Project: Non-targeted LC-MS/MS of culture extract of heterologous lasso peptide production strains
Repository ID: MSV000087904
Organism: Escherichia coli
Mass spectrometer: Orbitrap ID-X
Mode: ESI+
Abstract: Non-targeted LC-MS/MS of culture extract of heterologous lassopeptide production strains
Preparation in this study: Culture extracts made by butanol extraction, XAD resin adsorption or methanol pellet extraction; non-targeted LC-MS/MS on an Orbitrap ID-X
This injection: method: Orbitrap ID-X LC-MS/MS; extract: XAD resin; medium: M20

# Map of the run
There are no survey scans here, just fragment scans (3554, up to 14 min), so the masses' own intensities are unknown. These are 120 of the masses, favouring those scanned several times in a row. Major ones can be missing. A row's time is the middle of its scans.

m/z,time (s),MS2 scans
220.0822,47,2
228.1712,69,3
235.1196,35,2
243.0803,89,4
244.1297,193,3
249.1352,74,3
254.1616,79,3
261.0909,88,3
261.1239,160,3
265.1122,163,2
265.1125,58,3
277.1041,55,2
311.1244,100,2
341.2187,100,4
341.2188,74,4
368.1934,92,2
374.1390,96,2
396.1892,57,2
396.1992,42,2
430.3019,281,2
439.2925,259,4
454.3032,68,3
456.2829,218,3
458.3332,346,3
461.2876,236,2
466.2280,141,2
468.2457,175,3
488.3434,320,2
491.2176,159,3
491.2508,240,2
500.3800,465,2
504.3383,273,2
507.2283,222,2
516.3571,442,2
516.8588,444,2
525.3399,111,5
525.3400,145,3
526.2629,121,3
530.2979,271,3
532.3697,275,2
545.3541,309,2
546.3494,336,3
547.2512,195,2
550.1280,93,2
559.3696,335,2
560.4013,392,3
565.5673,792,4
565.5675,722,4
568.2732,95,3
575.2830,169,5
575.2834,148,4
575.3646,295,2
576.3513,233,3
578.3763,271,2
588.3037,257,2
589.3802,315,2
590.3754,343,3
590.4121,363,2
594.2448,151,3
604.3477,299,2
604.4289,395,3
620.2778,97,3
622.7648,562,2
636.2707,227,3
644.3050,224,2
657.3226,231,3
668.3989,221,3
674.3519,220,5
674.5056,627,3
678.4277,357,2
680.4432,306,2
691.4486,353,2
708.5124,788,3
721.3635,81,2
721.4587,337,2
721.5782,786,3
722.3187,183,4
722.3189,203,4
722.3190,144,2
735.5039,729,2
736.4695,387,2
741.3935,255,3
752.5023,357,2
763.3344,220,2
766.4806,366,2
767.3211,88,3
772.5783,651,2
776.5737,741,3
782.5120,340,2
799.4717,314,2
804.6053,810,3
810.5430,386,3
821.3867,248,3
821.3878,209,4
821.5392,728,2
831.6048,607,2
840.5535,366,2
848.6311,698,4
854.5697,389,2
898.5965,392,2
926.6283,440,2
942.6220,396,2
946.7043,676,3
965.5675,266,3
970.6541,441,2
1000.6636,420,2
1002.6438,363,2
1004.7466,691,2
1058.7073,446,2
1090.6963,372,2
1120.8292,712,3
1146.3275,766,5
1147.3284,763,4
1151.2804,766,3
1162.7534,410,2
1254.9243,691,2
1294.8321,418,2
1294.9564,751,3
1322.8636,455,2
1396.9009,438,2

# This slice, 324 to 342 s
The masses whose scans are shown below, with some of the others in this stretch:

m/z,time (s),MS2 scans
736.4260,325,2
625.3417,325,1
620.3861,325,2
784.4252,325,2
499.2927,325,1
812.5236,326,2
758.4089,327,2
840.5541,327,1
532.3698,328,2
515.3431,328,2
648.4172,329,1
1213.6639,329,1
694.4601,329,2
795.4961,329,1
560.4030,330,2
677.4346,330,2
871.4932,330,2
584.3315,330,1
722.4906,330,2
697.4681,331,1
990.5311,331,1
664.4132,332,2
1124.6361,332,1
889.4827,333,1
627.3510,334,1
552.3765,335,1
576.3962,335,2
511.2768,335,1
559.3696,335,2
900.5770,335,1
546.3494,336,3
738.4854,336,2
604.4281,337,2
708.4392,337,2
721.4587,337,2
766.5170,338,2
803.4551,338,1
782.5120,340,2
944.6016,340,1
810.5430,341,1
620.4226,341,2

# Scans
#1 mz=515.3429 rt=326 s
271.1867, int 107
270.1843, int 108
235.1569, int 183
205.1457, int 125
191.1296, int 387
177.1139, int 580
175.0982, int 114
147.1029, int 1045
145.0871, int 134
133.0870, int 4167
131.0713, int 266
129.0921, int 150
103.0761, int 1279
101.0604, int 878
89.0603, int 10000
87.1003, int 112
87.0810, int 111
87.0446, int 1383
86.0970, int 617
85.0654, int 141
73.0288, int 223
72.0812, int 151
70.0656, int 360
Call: Best ion formula, uncertain: C24H51O11+. This ion alone may not settle the call.
Fragment ions:
  103.0761 C5H11O2+
  101.0604 C5H9O2+
  89.0603 C4H9O2+
  87.0446 C4H7O2+

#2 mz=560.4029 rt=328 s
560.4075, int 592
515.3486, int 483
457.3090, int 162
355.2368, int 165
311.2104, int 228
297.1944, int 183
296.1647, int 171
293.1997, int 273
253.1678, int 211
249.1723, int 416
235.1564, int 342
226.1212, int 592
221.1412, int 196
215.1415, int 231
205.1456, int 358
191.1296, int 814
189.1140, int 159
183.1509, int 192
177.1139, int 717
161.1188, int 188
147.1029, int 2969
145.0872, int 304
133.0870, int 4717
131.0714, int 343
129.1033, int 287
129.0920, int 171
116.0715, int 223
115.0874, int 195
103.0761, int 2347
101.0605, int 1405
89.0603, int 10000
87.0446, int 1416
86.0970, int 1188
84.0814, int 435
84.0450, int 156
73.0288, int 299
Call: C26H58NO11+; most likely C26H54O11 as [M+NH4]+. No structure assigned.
Fragment ions:
  560.4075 C26H58NO11+ (precursor)
  103.0761 C5H11O2+
  101.0605 C5H9O2+
  89.0603 C4H9O2+
  87.0446 C4H7O2+

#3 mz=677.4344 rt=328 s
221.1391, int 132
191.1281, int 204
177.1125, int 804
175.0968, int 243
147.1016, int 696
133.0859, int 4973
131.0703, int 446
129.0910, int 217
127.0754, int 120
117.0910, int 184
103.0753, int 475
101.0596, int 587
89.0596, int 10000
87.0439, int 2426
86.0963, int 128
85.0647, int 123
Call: Best ion formula, uncertain: C31H65O15+. Class: Organooxygen compounds.
Fragment ions:
  177.1125 C8H17O4+
  147.1016 C7H15O3+
  131.0703 C6H11O3+
  103.0753 C5H11O2+
  101.0596 C5H9O2+
  89.0596 C4H9O2+
  87.0439 C4H7O2+

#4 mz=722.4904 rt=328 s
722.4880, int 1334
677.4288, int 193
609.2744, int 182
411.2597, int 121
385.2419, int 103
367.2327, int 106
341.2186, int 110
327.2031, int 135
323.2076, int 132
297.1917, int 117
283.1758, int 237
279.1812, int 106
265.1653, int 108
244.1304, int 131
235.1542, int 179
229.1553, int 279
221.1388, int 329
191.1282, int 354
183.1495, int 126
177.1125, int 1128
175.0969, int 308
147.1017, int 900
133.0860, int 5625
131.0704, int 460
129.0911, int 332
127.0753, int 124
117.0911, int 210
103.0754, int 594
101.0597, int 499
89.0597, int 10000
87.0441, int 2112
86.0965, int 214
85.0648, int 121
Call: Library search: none. No formula scored well. Fragments with one fitting formula: 147.1017 C7H15O3+, 103.0754 C5H11O2+, 89.0597 C4H9O2+, 87.0441 C4H7O2+. Commonly read as 89.0597 (polyethylene glycol unit), though other structures fit.

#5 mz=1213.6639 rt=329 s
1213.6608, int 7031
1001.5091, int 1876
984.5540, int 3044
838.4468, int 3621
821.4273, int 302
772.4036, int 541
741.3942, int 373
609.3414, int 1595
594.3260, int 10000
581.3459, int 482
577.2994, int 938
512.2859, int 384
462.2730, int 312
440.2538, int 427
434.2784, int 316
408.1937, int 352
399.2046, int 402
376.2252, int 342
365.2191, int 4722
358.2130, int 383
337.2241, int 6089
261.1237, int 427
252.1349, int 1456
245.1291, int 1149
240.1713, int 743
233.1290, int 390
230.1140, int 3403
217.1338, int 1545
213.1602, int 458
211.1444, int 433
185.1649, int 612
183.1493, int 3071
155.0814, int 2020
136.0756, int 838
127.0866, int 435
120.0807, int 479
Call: Ion formula C61H89N12O14+; adduct and structure open.
Fragment ions:
  1213.6608 C61H89N12O14+ (precursor)
  440.2538 C25H34N3O4+
  337.2241 C17H29N4O3+
  261.1237 C14H17N2O3+
  252.1349 C12H18N3O3+
  245.1291 C14H17N2O2+
  240.1713 C12H22N3O2+
  230.1140 C9H16N3O4+
  217.1338 C13H17N2O+
  213.1602 C11H21N2O2+
  211.1444 C11H19N2O2+
  185.1649 C10H21N2O+
  183.1493 C10H19N2O+
  155.0814 C7H11N2O2+
  136.0756 C8H10NO+
  127.0866 C6H11N2O+
  120.0807 C8H10N+

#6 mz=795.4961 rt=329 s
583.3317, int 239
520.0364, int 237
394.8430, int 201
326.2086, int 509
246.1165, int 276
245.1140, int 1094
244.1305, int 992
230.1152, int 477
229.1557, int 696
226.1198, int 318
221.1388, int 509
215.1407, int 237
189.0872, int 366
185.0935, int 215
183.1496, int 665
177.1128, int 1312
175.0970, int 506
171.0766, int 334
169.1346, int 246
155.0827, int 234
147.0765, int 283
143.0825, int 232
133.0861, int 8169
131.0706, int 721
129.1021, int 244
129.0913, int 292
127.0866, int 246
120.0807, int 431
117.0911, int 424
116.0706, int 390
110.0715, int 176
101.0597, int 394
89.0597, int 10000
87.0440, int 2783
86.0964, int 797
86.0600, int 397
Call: Best ion formula, uncertain: C36H75O18+.
Fragment ions:
  221.1388 C10H21O5+
  177.1128 C8H17O4+
  175.0970 C8H15O4+
  131.0706 C6H11O3+
  117.0911 C6H13O2+
  89.0597 C4H9O2+
  87.0440 C4H7O2+
Structure candidates for C36H74O18 [M+H]+, most likely first:
  20% CCC(COCCOCCOCCOCCOCCO)(COCCOCCOCCOCCOCCO)COCCOCCOCCOCCOCCO
  80% something else

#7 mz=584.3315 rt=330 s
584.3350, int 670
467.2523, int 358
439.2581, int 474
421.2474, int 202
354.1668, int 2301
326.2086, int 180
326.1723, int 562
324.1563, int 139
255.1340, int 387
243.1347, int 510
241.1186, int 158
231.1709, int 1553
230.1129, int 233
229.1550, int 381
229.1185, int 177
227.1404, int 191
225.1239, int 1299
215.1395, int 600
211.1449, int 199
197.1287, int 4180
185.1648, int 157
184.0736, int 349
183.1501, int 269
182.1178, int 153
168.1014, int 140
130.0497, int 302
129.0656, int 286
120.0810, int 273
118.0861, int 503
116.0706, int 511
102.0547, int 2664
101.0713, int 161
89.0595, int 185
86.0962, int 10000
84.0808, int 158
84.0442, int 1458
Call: C27H46N5O9+; most likely C27H45N5O9 as [M+H]+. No structure assigned.
Fragment ions:
  584.3350 C27H46N5O9+ (precursor)
  354.1668 C16H24N3O6+
  243.1347 C11H19N2O4+
  231.1709 C11H23N2O3+
  225.1239 C11H17N2O3+
  215.1395 C10H19N2O3+
  197.1287 C10H17N2O2+
  118.0861 C5H12NO2+
  116.0706 C5H10NO2+
  102.0547 C4H8NO2+
  86.0962 C5H12N+
  84.0442 C4H6NO+
Structure candidates for C27H45N5O9 [M+H]+, most likely first:
  15% CCC(C)C(NC(=O)C1CCC(=O)N1)C(=O)NC(CCC(=O)O)C(=O)NC(C(=O)NC(C(=O)O)C(C)C)C(C)CC (in silico)
  85% something else

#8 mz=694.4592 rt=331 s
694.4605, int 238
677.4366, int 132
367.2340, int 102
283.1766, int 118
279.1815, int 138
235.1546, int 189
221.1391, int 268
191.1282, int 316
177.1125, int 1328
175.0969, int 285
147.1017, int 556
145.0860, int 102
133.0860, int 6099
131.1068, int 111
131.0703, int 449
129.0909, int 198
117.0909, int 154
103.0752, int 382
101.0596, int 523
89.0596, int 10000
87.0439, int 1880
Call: C31H68NO15+; most likely C31H64O15 as [M+NH4]+. No structure assigned. Class: Organooxygen compounds.
Fragment ions:
  694.4605 C31H68NO15+ (precursor)
  177.1125 C8H17O4+
  147.1017 C7H15O3+
  131.0703 C6H11O3+
  101.0596 C5H9O2+
  89.0596 C4H9O2+
  87.0439 C4H7O2+

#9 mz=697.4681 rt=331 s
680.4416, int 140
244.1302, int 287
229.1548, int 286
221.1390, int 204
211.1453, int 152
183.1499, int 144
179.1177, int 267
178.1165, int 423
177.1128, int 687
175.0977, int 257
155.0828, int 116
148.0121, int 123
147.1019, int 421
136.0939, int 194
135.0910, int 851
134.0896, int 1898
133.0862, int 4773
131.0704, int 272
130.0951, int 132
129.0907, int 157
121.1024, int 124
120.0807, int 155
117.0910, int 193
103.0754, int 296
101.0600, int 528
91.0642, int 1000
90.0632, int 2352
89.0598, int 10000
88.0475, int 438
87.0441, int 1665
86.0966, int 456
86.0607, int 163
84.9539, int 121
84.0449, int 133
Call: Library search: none. No formula scored well. Fragments with one fitting formula: 101.0600 C5H9O2+, 89.0598 C4H9O2+, 87.0441 C4H7O2+. Commonly read as 89.0598 (polyethylene glycol unit), though other structures fit.

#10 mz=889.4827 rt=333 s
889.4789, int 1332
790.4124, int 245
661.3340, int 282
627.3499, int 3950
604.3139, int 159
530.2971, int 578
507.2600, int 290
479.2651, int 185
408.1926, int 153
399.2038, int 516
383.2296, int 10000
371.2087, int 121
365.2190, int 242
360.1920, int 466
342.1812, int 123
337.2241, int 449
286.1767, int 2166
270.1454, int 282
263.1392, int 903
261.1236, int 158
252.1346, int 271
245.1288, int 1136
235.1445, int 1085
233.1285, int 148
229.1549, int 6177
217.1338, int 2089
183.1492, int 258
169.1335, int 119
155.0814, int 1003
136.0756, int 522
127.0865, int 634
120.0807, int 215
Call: Tentatively CCC(C)C(NC(=O)C1CCCN1C(=O)CNC(=O)C1CCCN1C(=O)C(Cc1ccccc1)NC(=O)C1CCCN1C(=O)C(Cc1ccc(O)cc1)NC(=O)C(N)C(C)C)C(=O)O or a related isomer (C46H64N8O10, [M+H]+). Class: Carboxylic acids and derivatives.
Fragment ions:
  889.4789 C46H65N8O10+ (precursor)
  627.3499 C32H47N6O7+
  337.2241 C17H29N4O3+
  263.1392 C14H19N2O3+
  245.1288 C14H17N2O2+
  235.1445 C13H19N2O2+
  229.1549 C11H21N2O3+
  217.1338 C13H17N2O+
  155.0814 C7H11N2O2+
  136.0756 C8H10NO+
  127.0865 C6H11N2O+
Structure candidates for C46H64N8O10 [M+H]+, most likely first:
  37% CCC(C)C(NC(=O)C1CCCN1C(=O)CNC(=O)C1CCCN1C(=O)C(Cc1ccccc1)NC(=O)C1CCCN1C(=O)C(Cc1ccc(O)cc1)NC(=O)C(N)C(C)C)C(=O)O
  3% CCC(C)C(NC(=O)C1CCCN1C(=O)CNC(=O)C1CCCN1C(=O)C(Cc1ccccc1)NC(=O)C1CCCN1C(=O)C(NC(=O)C(N)Cc1ccc(O)cc1)C(C)C)C(=O)O (in silico)
  60% something else

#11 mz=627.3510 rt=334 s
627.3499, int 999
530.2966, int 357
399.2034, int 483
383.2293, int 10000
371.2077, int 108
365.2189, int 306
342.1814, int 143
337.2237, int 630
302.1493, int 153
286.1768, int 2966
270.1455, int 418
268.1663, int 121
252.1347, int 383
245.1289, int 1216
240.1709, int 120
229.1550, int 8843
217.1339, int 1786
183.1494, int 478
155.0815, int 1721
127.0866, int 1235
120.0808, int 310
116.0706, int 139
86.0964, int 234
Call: Likely Isoleucine, L-prolyl-phenylalanyl-prolylglycyl-prolyl-, CCC(C)C(NC(=O)C1CCCN1C(=O)CNC(=O)C1CCCN1C(=O)C(Cc1ccccc1)NC(=O)C1CCCN1)C(=O)O or a close isomer (C32H46N6O7, [M+H]+). Class: Polypeptides.
Fragment ions:
  627.3499 C32H47N6O7+ (precursor)
  399.2034 C21H27N4O4+
  383.2293 C18H31N4O5+
  337.2237 C17H29N4O3+
  286.1768 C13H24N3O4+
  270.1455 C12H20N3O4+
  245.1289 C14H17N2O2+
  229.1550 C11H21N2O3+
  217.1339 C13H17N2O+
  183.1494 C10H19N2O+
  155.0815 C7H11N2O2+
  127.0866 C6H11N2O+

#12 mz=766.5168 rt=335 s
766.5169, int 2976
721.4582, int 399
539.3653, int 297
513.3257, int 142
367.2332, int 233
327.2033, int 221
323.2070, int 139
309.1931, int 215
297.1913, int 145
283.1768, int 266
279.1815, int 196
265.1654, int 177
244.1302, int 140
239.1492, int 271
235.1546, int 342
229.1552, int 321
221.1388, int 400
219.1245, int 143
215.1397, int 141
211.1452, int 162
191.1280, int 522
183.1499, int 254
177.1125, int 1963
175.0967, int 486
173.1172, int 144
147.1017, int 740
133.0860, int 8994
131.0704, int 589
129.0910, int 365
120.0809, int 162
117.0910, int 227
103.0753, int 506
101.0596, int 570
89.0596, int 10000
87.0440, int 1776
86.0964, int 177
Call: C35H76NO16+; most likely C35H72O16 as [M+NH4]+. No structure assigned. Class: Organooxygen compounds. A better scan would help confirm this.
Fragment ions:
  766.5169 C35H76NO16+ (precursor)
  191.1280 C9H19O4+
  177.1125 C8H17O4+
  175.0967 C8H15O4+
  147.1017 C7H15O3+
  131.0704 C6H11O3+
  103.0753 C5H11O2+
  101.0596 C5H9O2+
  89.0596 C4H9O2+
  87.0440 C4H7O2+

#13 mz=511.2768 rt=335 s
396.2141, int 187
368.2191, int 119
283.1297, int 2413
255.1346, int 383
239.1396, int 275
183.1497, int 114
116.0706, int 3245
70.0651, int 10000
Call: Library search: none. Candidate ion formulas, none certain: C24H39N4O8+, score 0.18. Fragments with one fitting formula: 116.0706 C5H10NO2+, 70.0651 C4H8N+. Commonly read as 70.0651 (proline immonium), though other structures fit.

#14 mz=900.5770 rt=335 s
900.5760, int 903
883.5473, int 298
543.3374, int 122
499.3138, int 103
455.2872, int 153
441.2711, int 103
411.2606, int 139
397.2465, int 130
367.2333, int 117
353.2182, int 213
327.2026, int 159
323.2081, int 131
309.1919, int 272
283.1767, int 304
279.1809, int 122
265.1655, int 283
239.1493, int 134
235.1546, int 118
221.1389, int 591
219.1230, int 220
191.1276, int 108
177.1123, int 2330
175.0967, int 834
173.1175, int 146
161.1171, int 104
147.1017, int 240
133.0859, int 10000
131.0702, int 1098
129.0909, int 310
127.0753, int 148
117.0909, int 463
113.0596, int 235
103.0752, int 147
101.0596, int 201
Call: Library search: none. No formula scored well. Fragments with one fitting formula: 131.0702 C6H11O3+.

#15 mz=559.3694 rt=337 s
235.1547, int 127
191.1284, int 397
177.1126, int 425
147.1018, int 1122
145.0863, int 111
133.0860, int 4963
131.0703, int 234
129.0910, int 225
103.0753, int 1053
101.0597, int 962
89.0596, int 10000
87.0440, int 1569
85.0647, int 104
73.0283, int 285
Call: Best ion formula, uncertain: C26H55O12+. Class: Organooxygen compounds.
Fragment ions:
  177.1126 C8H17O4+
  147.1018 C7H15O3+
  103.0753 C5H11O2+
  101.0597 C5H9O2+
  89.0596 C4H9O2+
  87.0440 C4H7O2+

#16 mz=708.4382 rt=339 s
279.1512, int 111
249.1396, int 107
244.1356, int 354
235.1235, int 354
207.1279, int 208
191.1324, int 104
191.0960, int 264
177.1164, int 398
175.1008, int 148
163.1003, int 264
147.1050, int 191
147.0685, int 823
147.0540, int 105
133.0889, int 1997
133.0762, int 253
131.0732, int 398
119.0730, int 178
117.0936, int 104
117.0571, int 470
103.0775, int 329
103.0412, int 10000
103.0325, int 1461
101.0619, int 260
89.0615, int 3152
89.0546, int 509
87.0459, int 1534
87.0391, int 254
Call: Ion formula C31H66NO16+; adduct and structure open. Class: Carboxylic acids and derivatives.

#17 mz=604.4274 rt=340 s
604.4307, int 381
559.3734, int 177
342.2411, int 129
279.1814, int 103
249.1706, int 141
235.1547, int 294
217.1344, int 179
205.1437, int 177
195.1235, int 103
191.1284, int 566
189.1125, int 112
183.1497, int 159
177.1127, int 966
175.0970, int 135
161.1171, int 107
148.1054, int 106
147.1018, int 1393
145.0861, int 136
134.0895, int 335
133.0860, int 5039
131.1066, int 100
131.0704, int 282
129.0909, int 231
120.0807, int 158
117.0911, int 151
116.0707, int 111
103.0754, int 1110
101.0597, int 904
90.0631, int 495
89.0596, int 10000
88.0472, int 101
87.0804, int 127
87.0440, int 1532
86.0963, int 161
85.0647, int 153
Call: C28H62NO12+; most likely C28H58O12 as [M+NH4]+. No structure assigned. Class: Organooxygen compounds.
Fragment ions:
  604.4307 C28H62NO12+ (precursor)
  191.1284 C9H19O4+
  177.1127 C8H17O4+
  147.1018 C7H15O3+
  103.0754 C5H11O2+
  101.0597 C5H9O2+
  89.0596 C4H9O2+
  87.0440 C4H7O2+

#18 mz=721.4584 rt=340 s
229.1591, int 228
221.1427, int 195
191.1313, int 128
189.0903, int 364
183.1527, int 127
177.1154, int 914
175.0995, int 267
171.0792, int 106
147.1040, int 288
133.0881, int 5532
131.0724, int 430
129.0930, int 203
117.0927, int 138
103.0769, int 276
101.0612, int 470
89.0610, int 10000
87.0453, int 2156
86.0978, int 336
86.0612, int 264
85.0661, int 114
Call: Best ion formula, uncertain: C33H69O16+. This ion alone may not settle the call.

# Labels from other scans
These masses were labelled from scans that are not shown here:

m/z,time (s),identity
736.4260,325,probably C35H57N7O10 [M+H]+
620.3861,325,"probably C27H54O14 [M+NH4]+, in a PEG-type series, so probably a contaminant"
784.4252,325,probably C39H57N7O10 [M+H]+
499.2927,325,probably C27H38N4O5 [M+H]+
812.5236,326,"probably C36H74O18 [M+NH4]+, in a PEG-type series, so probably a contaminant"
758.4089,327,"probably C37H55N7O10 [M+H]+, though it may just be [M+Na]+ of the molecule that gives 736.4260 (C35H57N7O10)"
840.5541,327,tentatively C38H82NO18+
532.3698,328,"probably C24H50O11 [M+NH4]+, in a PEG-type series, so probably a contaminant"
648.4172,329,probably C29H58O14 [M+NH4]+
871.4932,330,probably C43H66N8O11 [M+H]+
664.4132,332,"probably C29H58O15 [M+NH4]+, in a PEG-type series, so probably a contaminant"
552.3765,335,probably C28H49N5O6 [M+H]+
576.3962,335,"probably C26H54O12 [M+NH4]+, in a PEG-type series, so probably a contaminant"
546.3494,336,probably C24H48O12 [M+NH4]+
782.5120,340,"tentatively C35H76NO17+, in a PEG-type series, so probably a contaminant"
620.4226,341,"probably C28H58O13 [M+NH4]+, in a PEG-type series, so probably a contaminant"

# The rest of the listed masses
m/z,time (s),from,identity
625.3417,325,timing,"probably [M+Na]+ of the molecule that gives 620.3861 (C27H54O14), in a PEG-type series, so probably a contaminant"
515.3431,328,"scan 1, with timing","probably [M+H]+ of the molecule that gives 532.3698 (C24H50O11), in a PEG-type series, so probably a contaminant"
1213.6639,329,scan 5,C61H89N12O14+
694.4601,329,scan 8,"probably C31H64O15 [M+NH4]+, in a PEG-type series, so probably a contaminant"
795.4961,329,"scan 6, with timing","probably [M+H]+ of the molecule that gives 812.5236 (C36H74O18), in a PEG-type series, so probably a contaminant"
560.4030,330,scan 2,"probably C26H54O11 [M+NH4]+, in a PEG-type series, so probably a contaminant"
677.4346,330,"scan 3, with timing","probably [M+H]+ of the molecule that gives 694.4601 (C31H64O15), in a PEG-type series, so probably a contaminant"
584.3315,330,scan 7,probably C27H45N5O9 [M+H]+
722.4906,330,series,"probably an ethoxylated polymer, one of a series with steps of C2H4O"
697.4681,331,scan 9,no label
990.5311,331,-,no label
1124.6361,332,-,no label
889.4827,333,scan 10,"tentatively CCC(C)C(NC(=O)C1CCCN1C(=O)CNC(=O)C1CCCN1C(=O)C(Cc1ccccc1)NC(=O)C1CCCN1C(=O)C(Cc1ccc(O)cc1)NC(=O)C(N)C(C)C)C(=O)O or an isomer, C46H64N8O10 [M+H]+"
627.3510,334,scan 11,"likely Isoleucine, L-prolyl-phenylalanyl-prolylglycyl-prolyl- or an isomer, C32H46N6O7 [M+H]+"
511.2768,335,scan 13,no label
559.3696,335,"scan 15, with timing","probably [M+H]+ of the molecule that gives 576.3962 (C26H54O12), in a PEG-type series, so probably a contaminant"
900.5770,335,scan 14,no label
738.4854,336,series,"probably an ethoxylated polymer, one of a series with steps of C2H4O"
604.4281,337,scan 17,"probably C28H58O12 [M+NH4]+, in a PEG-type series, so probably a contaminant"
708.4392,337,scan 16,"C31H66NO16+, in a PEG-type series, so probably a contaminant"
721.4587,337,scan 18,"tentatively C33H69O16+, in a PEG-type series, so probably a contaminant"
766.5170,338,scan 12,"probably C35H72O16 [M+NH4]+, in a PEG-type series, so probably a contaminant"
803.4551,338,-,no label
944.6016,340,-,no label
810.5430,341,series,"probably an ethoxylated polymer, one of a series with steps of C2H4O"

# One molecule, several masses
- At 325 s, 2 masses probably come from one molecule, C27H54O14, in a PEG-type series, so probably a contaminant: 620.3861 [M+NH4]+ and 625.3417 [M+Na]+.
- At 326 s, 2 masses probably come from one molecule, C36H74O18, in a PEG-type series, so probably a contaminant: 812.5236 [M+NH4]+ and 795.4961 [M+H]+.
- At 328 s, 2 masses probably come from one molecule, C24H50O11, in a PEG-type series, so probably a contaminant: 532.3698 [M+NH4]+ and 515.3431 [M+H]+.
- At 329 s, 2 masses probably come from one molecule, C31H64O15, in a PEG-type series, so probably a contaminant: 694.4601 [M+NH4]+ and 677.4346 [M+H]+.
- At 335 s, 2 masses probably come from one molecule, C26H54O12, in a PEG-type series, so probably a contaminant: 576.3962 [M+NH4]+ and 559.3696 [M+H]+.